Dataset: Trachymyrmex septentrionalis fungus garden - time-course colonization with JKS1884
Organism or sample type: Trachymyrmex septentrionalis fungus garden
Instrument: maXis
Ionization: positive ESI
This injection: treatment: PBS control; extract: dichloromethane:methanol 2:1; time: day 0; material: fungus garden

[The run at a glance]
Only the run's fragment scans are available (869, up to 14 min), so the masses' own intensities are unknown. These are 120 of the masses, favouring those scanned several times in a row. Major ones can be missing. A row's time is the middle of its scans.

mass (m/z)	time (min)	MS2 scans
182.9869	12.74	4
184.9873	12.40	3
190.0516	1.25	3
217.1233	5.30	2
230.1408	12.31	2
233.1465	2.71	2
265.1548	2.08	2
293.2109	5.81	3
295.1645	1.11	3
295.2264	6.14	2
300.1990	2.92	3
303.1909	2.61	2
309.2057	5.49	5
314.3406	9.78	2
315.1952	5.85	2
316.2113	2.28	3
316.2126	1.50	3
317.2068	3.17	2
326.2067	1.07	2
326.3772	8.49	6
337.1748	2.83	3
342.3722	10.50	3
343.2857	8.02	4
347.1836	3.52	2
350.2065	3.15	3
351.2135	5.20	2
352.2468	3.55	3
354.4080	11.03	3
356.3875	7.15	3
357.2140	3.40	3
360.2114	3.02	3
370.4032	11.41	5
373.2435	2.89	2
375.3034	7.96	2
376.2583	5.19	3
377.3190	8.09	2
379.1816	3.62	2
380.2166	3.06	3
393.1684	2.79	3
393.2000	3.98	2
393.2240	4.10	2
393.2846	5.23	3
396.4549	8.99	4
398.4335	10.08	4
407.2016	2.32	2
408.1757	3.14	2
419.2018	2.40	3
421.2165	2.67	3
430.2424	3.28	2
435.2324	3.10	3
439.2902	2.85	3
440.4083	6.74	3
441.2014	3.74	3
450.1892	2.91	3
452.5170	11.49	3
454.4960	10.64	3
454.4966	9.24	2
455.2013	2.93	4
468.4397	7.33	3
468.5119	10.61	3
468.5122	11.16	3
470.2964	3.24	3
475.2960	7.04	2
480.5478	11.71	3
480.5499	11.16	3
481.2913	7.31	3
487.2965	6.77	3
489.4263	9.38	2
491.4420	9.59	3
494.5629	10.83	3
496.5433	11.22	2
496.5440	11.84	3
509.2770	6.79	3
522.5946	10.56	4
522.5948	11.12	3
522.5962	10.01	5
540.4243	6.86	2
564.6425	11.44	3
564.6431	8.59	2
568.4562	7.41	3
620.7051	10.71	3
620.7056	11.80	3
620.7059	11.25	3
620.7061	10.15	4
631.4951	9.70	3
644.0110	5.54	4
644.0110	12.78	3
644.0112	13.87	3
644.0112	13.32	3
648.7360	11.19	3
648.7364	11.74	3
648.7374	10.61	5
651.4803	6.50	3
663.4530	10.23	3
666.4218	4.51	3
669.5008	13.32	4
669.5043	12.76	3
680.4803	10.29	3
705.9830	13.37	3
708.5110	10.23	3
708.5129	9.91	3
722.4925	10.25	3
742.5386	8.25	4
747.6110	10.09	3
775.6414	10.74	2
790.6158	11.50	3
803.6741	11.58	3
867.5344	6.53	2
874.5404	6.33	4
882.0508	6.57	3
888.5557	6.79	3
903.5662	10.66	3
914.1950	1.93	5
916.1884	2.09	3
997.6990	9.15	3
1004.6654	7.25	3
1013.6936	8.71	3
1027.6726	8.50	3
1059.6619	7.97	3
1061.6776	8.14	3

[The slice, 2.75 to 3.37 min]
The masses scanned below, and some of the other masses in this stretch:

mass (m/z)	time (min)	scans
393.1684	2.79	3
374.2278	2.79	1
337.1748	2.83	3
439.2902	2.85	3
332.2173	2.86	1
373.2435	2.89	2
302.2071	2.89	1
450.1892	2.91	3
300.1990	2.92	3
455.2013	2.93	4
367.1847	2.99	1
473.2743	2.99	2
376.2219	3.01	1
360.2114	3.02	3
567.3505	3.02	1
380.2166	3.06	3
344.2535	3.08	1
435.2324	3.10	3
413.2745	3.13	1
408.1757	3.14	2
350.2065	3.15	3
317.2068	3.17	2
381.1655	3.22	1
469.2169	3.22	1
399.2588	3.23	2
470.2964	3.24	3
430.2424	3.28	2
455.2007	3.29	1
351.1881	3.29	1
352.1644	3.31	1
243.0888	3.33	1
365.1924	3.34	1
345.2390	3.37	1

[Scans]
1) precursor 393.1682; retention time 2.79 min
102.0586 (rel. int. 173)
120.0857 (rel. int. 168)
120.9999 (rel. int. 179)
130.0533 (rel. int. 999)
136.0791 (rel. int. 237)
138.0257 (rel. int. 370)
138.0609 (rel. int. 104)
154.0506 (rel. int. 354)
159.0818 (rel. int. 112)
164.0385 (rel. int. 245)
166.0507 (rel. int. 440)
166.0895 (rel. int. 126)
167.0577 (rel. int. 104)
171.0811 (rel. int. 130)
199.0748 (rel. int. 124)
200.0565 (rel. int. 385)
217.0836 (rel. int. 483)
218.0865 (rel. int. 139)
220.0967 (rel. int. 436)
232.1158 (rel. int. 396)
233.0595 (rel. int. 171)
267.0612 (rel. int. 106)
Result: C16H29N2O7S+; most likely C16H28N2O7S as [M+H]+. No structure assigned. This scan alone may not settle the call.
Peak formulas, by exact mass: 233.0595: C8H13N2O4S+; 232.1158: C14H18NS+; 217.0836: C8H13N2O5+; 200.0565: C8H10NO5+; 199.0748: C5H15N2O4S+; 171.0811: C12H11O+; 167.0577: C8H9NO3+•; 166.0895: C6H16NO2S+; 166.0507: C8H8NO3+; 164.0385: C5H10NO3S+; 159.0818: C11H11O+; 154.0506: C7H8NO3+; 138.0257: C6H6N2S+•; 136.0791: C5H14NOS+; 130.0533: C8H6N2+•; 120.0857: C5H14NS+

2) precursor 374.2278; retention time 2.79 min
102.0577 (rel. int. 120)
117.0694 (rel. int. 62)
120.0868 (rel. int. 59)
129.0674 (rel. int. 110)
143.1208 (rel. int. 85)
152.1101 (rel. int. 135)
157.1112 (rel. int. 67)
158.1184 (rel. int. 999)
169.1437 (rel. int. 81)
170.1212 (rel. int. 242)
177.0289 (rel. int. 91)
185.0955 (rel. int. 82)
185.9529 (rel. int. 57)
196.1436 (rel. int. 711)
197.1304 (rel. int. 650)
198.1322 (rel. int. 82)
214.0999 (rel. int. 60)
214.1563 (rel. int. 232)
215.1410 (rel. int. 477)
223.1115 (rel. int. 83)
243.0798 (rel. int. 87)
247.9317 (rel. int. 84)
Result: C17H32N3O6+; most likely C17H31N3O6 as [M+H]+. No structure assigned.
Peak formulas, by exact mass: 215.1410: C10H19N2O3+; 214.1563: C10H20N3O2+; 197.1304: C10H17N2O2+; 158.1184: C8H16NO2+; 129.0674: C5H9N2O2+; 117.0694: C9H9+

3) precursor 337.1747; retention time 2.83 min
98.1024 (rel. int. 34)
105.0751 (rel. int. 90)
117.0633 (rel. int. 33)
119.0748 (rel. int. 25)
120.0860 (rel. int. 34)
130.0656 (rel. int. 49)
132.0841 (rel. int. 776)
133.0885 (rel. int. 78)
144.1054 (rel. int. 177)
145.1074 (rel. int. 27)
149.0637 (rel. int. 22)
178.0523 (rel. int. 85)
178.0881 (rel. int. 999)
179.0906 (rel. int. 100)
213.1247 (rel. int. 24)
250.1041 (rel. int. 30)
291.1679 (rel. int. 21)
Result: C17H25N2O5+; most likely C17H24N2O5 as [M+H]+. No structure assigned. Class: Carboxylic acids and derivatives. This scan alone may not settle the call.
Structure candidates for C17H24N2O5 [M+H]+, most likely first: CC(C)CC(NC(=O)C(Cc1ccccc1)NCC(=O)O)C(=O)O, p=0.31; not listed, p=0.69
Peak formulas, by exact mass: 178.0881: C10H12NO2+; 130.0656: C9H8N+

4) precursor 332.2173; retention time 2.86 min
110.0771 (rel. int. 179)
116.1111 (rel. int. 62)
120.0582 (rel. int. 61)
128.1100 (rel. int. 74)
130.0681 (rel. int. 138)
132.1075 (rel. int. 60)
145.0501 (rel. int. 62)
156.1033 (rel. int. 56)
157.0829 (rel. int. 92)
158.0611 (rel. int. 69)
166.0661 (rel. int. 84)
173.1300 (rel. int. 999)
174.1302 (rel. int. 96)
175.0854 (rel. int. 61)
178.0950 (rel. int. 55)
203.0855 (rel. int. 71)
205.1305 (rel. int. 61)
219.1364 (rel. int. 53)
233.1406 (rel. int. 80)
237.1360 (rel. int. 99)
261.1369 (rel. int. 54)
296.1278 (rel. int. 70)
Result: Tentative composition C15H30N3O5+.
Structure candidates for C15H29N3O5 [M+H]+, most likely first: Ser-Leu-Leu, CC(C)CC(NC(=O)C(CC(C)C)NC(=O)C(N)CO)C(=O)O, p=0.20; Thr-Val-Leu, CC(C)CC(NC(=O)C(NC(=O)C(N)C(C)O)C(C)C)C(=O)O, p=0.12; Ser-Ile-Ile, CCC(C)C(NC(=O)C(NC(=O)C(N)CO)C(C)CC)C(=O)O, p=0.05; Ser-Ile-Leu, CCC(C)C(NC(=O)C(N)CO)C(=O)NC(CC(C)C)C(=O)O, p=0.05; Ser-Leu-Ile, CCC(C)C(NC(=O)C(CC(C)C)NC(=O)C(N)CO)C(=O)O, p=0.04; not listed, p=0.54
Peak formulas, by exact mass: 233.1406: C11H21O5+ (C4H9N3 lost); 219.1364: C9H19N2O4+; 173.1300: C8H17N2O2+; 166.0661: C12H8N+; 158.0611: C10H8NO+; 156.1033: C8H14NO2+; 145.0501: C6H9O4+

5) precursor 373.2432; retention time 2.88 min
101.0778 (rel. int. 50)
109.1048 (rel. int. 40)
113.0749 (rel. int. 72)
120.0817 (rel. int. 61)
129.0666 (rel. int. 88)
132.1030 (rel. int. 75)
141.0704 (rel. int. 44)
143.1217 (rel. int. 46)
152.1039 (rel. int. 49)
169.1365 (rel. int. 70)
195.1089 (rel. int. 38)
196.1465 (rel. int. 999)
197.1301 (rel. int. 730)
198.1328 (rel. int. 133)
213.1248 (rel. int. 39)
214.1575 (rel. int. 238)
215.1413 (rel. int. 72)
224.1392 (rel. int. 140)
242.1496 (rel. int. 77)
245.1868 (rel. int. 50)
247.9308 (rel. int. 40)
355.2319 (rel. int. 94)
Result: [M+H]+ of C17H32N4O5; a weak lead is Gln-Ile-Leu, CCC(C)C(NC(=O)C(N)CCC(N)=O)C(=O)NC(CC(C)C)C(=O)O or something close to it.
Peak formulas, by exact mass: 245.1868: C12H25N2O3+; 242.1496: C11H20N3O3+; 224.1392: C11H18N3O2+; 215.1413: C10H19N2O3+; 197.1301: C10H17N2O2+; 152.1039: C4H14N3O3+; 141.0704: C11H9+; 132.1030: C6H14NO2+; 129.0666: C5H9N2O2+; 120.0817: C8H10N+

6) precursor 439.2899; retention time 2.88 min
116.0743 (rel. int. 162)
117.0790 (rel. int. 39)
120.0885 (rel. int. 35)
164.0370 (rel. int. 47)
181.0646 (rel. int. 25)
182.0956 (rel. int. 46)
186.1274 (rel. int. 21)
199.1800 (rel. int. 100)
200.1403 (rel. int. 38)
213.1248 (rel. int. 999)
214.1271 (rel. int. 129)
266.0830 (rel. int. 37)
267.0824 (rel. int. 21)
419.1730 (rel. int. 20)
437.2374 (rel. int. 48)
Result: [M+H]+ of C22H38N4O5; a weak lead is CCC(C)C(N)C(=O)NC(CC(C)C)C(=O)N1CCCC1C(=O)N1CCCC1C(=O)O or something close to it. Class: Polypeptides.
Structure candidates for C22H38N4O5 [M+H]+, most likely first: CCC(C)C(N)C(=O)NC(CC(C)C)C(=O)N1CCCC1C(=O)N1CCCC1C(=O)O, p=0.15; CCC(C)C(NC(=O)C(N)CC(C)C)C(=O)N1CCCC1C(=O)N1CCCC1C(=O)O (in silico), p=0.06; CC(C)CC(N)C(=O)NC(CC(C)C)C(=O)N1CCCC1C(=O)N1CCCC1C(=O)O (in silico), p=0.05; CCC(C)C(N)C(=O)NC(C(=O)N1CCCC1C(=O)N1CCCC1C(=O)O)C(C)CC (in silico), p=0.04; not listed, p=0.70
Peak formulas, by exact mass: 213.1248: C10H17N2O3+

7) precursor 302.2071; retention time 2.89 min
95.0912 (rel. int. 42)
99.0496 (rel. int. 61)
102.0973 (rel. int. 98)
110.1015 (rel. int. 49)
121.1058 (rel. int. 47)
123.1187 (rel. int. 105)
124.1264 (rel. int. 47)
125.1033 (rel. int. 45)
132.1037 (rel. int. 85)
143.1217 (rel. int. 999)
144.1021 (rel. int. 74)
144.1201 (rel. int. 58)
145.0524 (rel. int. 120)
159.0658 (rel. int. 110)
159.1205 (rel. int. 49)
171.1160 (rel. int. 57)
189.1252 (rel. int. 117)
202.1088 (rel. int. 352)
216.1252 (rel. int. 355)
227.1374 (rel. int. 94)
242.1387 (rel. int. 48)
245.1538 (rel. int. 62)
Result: Ion formula C14H28N3O4+; adduct and structure open. This scan alone may not settle the call. Some main peaks are unassigned, so the spectrum may be mixed.

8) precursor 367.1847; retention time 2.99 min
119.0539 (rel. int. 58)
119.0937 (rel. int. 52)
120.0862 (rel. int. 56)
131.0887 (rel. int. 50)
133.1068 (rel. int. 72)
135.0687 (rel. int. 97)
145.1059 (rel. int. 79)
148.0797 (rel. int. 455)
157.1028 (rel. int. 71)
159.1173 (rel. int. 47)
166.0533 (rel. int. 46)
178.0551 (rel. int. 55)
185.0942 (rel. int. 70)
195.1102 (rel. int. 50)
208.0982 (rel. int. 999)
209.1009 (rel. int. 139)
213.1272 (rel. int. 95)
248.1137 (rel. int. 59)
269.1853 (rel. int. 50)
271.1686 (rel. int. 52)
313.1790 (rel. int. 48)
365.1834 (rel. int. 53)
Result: C18H27N2O6+; most likely C18H26N2O6 as [M+H]+. No structure assigned.
Peak formulas, by exact mass: 313.1790: C15H25N2O5+ (C3H2O lost); 248.1137: C10H18NO6+; 213.1272: C15H17O+; 208.0982: C11H14NO3+; 185.0942: C8H13N2O3+; 159.1173: C12H15+; 157.1028: C12H13+

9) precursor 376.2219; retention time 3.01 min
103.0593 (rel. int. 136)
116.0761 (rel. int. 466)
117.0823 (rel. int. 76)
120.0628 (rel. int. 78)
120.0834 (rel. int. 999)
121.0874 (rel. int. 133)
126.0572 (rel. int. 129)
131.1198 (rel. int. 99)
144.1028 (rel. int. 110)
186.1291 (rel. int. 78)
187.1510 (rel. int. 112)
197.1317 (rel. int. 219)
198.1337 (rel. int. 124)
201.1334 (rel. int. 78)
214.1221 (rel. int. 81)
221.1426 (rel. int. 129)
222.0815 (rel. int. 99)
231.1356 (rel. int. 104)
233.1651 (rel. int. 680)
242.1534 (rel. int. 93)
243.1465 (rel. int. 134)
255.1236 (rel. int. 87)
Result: Tentative composition C20H30N3O4+. Some main peaks are unassigned, so the spectrum may be mixed.

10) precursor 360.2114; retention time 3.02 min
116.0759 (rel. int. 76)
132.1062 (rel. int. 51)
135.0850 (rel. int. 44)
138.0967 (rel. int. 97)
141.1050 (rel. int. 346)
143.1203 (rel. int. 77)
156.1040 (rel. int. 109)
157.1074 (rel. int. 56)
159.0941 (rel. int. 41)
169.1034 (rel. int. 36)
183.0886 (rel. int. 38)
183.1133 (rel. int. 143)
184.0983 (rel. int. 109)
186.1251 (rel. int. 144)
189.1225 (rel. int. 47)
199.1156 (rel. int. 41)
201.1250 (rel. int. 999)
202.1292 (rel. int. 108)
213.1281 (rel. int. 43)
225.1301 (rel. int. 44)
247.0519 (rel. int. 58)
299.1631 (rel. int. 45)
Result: Tentative composition C16H30N3O6+.
Structure candidates for C16H29N3O6 [M+H]+, most likely first: Asp-Ile-Ile, CCC(C)C(NC(=O)C(NC(=O)C(N)CC(=O)O)C(C)CC)C(=O)O, p=0.15; Asp-Ile-Leu, CCC(C)C(NC(=O)C(N)CC(=O)O)C(=O)NC(CC(C)C)C(=O)O, p=0.14; Asp-Leu-Leu, CC(C)CC(NC(=O)C(CC(C)C)NC(=O)C(N)CC(=O)O)C(=O)O, p=0.11; Asp-Leu-Ile, CCC(C)C(NC(=O)C(CC(C)C)NC(=O)C(N)CC(=O)O)C(=O)O, p=0.04; Leu-Asp-Leu, CC(C)CC(N)C(=O)NC(CC(=O)O)C(=O)NC(CC(C)C)C(=O)O, p=0.03; not listed, p=0.53
Peak formulas, by exact mass: 299.1631: C14H23N2O5+ (C2H7NO lost); 213.1281: C15H17O+; 201.1250: C9H17N2O3+; 186.1251: C8H16N3O2+; 184.0983: C9H14NO3+; 183.1133: C9H15N2O2+

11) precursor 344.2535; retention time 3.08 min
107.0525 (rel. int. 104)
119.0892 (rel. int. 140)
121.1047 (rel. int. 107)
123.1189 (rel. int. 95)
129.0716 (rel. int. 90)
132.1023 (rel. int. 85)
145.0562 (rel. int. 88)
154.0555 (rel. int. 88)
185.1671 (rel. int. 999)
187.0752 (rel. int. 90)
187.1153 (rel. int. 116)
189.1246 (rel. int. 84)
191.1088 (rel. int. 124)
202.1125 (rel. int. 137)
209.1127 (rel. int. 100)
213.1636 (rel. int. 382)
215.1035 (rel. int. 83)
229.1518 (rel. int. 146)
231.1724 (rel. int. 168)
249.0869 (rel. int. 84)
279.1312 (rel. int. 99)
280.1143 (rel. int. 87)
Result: Tentative composition C17H34N3O4+.
Structure candidates for C17H33N3O4 [M+H]+, most likely first: Ile-Val-Leu, CCC(C)C(N)C(=O)NC(C(=O)NC(CC(C)C)C(=O)O)C(C)C, p=0.07; Val-Ile-Ile, CCC(C)C(NC(=O)C(NC(=O)C(N)C(C)C)C(C)CC)C(=O)O, p=0.05; Leu-Val-Leu, CC(C)CC(N)C(=O)NC(C(=O)NC(CC(C)C)C(=O)O)C(C)C, p=0.03; not listed, p=0.85
Peak formulas, by exact mass: 231.1724: C11H23N2O3+; 215.1035: C9H15N2O4+; 213.1636: C16H21+; 189.1246: C8H17N2O3+; 185.1671: C10H21N2O+; 132.1023: C6H14NO2+; 129.0716: C10H9+

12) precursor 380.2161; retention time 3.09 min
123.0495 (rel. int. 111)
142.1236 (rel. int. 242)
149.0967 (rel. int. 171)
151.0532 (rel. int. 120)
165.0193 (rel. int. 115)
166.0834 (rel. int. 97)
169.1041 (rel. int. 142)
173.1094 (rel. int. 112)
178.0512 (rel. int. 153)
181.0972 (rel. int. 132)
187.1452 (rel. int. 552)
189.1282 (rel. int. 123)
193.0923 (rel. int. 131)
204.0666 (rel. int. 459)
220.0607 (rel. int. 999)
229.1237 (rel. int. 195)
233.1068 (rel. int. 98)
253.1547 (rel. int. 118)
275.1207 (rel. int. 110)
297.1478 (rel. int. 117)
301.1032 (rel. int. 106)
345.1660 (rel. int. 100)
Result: C19H30N3O5+; most likely C19H29N3O5 as [M+H]+. No structure assigned. This scan alone may not settle the call.
Structure candidates for C19H29N3O5 [M+H]+, most likely first: Thr-Leu-Phe, CC(C)CC(NC(=O)C(N)C(C)O)C(=O)NC(Cc1ccccc1)C(=O)O, p=0.15; Thr-Ile-Phe, CCC(C)C(NC(=O)C(N)C(C)O)C(=O)NC(Cc1ccccc1)C(=O)O, p=0.10; not listed, p=0.75
Peak formulas, by exact mass: 297.1478: C14H21N2O5+ (C5H9N lost); 253.1547: C13H21N2O3+; 229.1237: C15H17O2+; 220.0607: C11H10NO4+; 204.0666: C11H10NO3+; 189.1282: C13H17O+; 187.1452: C9H19N2O2+; 181.0972: C9H13N2O2+; 178.0512: C9H8NO3+; 166.0834: C4H12N3O4+; 165.0193: C8H5O4+; 149.0967: C10H13O+; 142.1236: C8H16NO+

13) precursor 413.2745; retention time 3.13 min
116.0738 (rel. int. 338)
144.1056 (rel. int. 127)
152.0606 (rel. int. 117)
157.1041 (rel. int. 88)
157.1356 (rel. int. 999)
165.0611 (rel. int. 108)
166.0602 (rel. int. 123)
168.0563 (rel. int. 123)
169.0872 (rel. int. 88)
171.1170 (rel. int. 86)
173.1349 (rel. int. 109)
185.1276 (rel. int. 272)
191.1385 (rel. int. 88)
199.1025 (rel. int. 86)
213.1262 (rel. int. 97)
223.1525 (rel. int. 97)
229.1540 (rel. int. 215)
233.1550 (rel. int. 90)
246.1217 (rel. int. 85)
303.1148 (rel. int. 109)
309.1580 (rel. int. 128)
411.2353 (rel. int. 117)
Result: Ion formula C20H37N4O5+; adduct and structure open. This scan alone may not settle the call. Some main peaks are unassigned, so the spectrum may be mixed.

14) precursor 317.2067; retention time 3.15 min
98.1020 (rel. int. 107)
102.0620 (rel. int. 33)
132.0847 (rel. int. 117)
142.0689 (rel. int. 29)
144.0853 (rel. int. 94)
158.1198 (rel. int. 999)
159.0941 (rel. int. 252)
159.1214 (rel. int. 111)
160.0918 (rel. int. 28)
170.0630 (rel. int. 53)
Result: Ion formula C15H29N2O5+; adduct and structure open. This scan alone may not settle the call. Some main peaks are unassigned, so the spectrum may be mixed.

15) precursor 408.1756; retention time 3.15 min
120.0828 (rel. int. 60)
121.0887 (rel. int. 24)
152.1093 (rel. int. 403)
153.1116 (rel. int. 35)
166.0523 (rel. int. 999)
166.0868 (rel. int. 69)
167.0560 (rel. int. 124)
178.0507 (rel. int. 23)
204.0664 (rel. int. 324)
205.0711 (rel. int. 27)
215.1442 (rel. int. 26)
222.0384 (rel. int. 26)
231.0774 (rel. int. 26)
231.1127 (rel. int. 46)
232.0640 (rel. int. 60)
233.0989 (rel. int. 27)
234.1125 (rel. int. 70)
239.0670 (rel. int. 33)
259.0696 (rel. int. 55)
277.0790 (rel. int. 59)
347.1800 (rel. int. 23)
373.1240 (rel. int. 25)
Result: Tentative composition C19H26N3O7+.
Peak formulas, by exact mass: 234.1125: C13H16NO3+; 231.1127: C13H15N2O2+; 204.0664: C11H10NO3+; 166.0868: C9H12NO2+; 166.0523: C11H6N2+•

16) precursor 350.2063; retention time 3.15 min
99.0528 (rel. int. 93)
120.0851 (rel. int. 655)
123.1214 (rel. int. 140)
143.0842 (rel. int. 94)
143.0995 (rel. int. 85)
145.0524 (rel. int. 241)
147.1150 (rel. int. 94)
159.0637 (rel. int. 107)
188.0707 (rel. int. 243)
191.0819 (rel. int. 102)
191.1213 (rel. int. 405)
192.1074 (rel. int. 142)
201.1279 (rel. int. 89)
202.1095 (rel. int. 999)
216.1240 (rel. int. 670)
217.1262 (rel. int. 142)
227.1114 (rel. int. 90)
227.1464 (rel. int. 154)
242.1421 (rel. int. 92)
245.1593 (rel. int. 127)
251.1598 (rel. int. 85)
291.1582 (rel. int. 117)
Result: Tentative composition C18H28N3O4+.
Structure candidates for C18H27N3O4 [M+H]+, most likely first: Ala-Phe-Leu, CC(C)CC(NC(=O)C(Cc1ccccc1)NC(=O)C(C)N)C(=O)O, p=0.14; Methylamino-phenylalanyl-leucyl-hydroxamic acid, CNC(=O)C(Cc1ccccc1)NC(=O)C(CC(=O)NO)CC(C)C, p=0.04; not listed, p=0.82
Peak formulas, by exact mass: 291.1582: C15H21N3O3+•; 216.1240: C10H18NO4+; 202.1095: C9H16NO4+; 201.1279: C14H17O+; 191.0819: C10H11N2O2+; 188.0707: C11H10NO2+; 145.0524: C9H7NO+•

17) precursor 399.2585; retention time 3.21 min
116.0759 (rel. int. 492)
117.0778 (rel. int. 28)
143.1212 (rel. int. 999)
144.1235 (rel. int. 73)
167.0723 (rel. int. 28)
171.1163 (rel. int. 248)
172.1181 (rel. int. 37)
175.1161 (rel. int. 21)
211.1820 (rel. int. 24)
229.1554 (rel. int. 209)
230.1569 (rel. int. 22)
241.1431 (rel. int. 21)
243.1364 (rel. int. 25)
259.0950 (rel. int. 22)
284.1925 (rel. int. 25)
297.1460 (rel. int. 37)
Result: C19H35N4O5+; most likely C19H34N4O5 as [M+H]+. No structure assigned. Some main peaks are unassigned, so the spectrum may be mixed.

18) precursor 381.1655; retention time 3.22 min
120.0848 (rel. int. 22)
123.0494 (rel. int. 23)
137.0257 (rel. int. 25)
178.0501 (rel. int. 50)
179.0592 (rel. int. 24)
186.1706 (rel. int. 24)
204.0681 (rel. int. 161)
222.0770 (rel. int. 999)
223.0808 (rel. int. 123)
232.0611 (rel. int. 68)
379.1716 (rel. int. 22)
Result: C18H25N2O7+; most likely C18H24N2O7 as [M+H]+. No structure assigned. Class: Carboxylic acids and derivatives.
Peak formulas, by exact mass: 232.0611: C12H10NO4+; 222.0770: C11H12NO4+; 204.0681: C14H8N2+•; 178.0501: C9H8NO3+

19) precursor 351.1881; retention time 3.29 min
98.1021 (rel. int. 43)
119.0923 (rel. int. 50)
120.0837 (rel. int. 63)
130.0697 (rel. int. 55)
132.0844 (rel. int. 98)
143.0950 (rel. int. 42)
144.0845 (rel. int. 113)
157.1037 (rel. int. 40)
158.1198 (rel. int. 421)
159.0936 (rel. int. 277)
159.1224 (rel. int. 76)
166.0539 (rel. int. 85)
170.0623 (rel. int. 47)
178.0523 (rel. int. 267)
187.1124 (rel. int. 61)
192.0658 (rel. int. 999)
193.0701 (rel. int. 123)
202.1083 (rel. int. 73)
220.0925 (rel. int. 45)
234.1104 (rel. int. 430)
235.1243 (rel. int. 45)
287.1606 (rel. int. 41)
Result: Tentative composition C18H27N2O5+. This scan alone may not settle the call.

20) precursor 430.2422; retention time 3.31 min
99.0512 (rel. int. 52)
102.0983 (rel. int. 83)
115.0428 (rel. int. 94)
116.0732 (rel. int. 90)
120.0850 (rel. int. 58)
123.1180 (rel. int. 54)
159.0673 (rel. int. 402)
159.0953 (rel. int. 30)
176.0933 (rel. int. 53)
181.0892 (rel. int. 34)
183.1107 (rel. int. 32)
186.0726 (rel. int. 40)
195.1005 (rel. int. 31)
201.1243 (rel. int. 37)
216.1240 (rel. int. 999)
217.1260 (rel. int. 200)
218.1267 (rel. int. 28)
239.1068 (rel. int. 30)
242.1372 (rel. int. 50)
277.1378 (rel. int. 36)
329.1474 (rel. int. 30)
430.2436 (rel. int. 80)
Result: Tentatively COC(=O)CCC(=O)OCCN1C(C)(C)CC(OC(=O)CCC(=O)OC)CC1(C)C (C21H35NO8, [M+H]+). This scan alone may not settle the call.
Structure candidates for C21H35NO8 [M+H]+, most likely first: COC(=O)CCC(=O)OCCN1C(C)(C)CC(OC(=O)CCC(=O)OC)CC1(C)C, p=0.57; not listed, p=0.43
Peak formulas, by exact mass: 430.2436: precursor; 216.1240: C10H18NO4+; 176.0933: C7H14NO4+; 123.1180: C9H15+

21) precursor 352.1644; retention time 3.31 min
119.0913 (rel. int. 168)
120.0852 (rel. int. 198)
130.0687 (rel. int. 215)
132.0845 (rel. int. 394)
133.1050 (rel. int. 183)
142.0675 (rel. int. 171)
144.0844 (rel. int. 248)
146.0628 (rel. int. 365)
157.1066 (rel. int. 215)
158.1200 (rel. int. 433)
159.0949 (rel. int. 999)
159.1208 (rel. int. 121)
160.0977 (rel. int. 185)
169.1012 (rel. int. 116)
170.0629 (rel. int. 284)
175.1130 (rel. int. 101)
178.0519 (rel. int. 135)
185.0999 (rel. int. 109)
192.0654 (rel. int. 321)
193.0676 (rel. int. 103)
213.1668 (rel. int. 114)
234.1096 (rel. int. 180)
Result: Ion formula C20H22N3O3+; adduct and structure open. Some main peaks are unassigned, so the spectrum may be mixed.

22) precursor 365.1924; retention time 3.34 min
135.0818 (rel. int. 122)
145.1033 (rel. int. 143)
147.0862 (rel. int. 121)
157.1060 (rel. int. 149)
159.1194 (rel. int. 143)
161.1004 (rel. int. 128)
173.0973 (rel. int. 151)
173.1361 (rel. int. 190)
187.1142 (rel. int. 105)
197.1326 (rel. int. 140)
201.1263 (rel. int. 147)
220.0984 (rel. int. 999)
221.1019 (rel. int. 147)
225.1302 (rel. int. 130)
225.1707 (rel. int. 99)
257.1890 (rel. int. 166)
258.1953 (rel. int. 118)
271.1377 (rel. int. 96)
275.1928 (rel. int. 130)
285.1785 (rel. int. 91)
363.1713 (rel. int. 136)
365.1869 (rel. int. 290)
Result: Tentative composition C20H29O6+. This scan alone may not settle the call. Some main peaks are unassigned, so the spectrum may be mixed.

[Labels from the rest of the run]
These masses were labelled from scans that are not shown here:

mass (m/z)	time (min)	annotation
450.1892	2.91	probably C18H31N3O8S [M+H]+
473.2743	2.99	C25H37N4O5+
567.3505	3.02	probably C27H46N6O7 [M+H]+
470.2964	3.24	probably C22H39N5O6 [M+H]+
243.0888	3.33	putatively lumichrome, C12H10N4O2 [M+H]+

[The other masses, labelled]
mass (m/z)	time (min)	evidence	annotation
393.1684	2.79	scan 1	probably C16H28N2O7S [M+H]+
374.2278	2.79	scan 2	probably C17H31N3O6 [M+H]+
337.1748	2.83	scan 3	probably C17H24N2O5 [M+H]+
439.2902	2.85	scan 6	tentatively CCC(C)C(N)C(=O)NC(CC(C)C)C(=O)N1CCCC1C(=O)N1CCCC1C(=O)O or an isomer, C22H38N4O5 [M+H]+
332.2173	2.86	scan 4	tentatively C15H30N3O5+
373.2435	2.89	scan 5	tentatively Gln-Ile-Leu or an isomer, C17H32N4O5 [M+H]+
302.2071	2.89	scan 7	probably C14H28N3O4+ (the spectrum may be mixed)
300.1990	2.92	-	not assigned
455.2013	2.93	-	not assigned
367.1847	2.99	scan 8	probably C18H26N2O6 [M+H]+
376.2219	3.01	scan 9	tentatively C20H30N3O4+ (the spectrum may be mixed)
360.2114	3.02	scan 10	tentatively C16H30N3O6+
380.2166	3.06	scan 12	probably C19H29N3O5 [M+H]+
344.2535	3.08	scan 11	tentatively C17H34N3O4+
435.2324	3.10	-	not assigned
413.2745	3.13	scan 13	probably C20H37N4O5+ (the spectrum may be mixed)
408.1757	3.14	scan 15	tentatively C19H26N3O7+
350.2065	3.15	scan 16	tentatively C18H28N3O4+
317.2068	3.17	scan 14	probably C15H29N2O5+ (the spectrum may be mixed)
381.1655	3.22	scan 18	probably C18H24N2O7 [M+H]+
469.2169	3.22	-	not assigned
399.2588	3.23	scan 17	probably C19H34N4O5 [M+H]+ (the spectrum may be mixed)
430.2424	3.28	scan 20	tentatively COC(=O)CCC(=O)OCCN1C(C)(C)CC(OC(=O)CCC(=O)OC)CC1(C)C, C21H35NO8 [M+H]+, usually a lab contaminant
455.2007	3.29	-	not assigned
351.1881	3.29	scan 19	tentatively C18H27N2O5+
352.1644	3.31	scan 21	probably C20H22N3O3+ (the spectrum may be mixed)
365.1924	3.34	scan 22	tentatively C20H29O6+ (the spectrum may be mixed)
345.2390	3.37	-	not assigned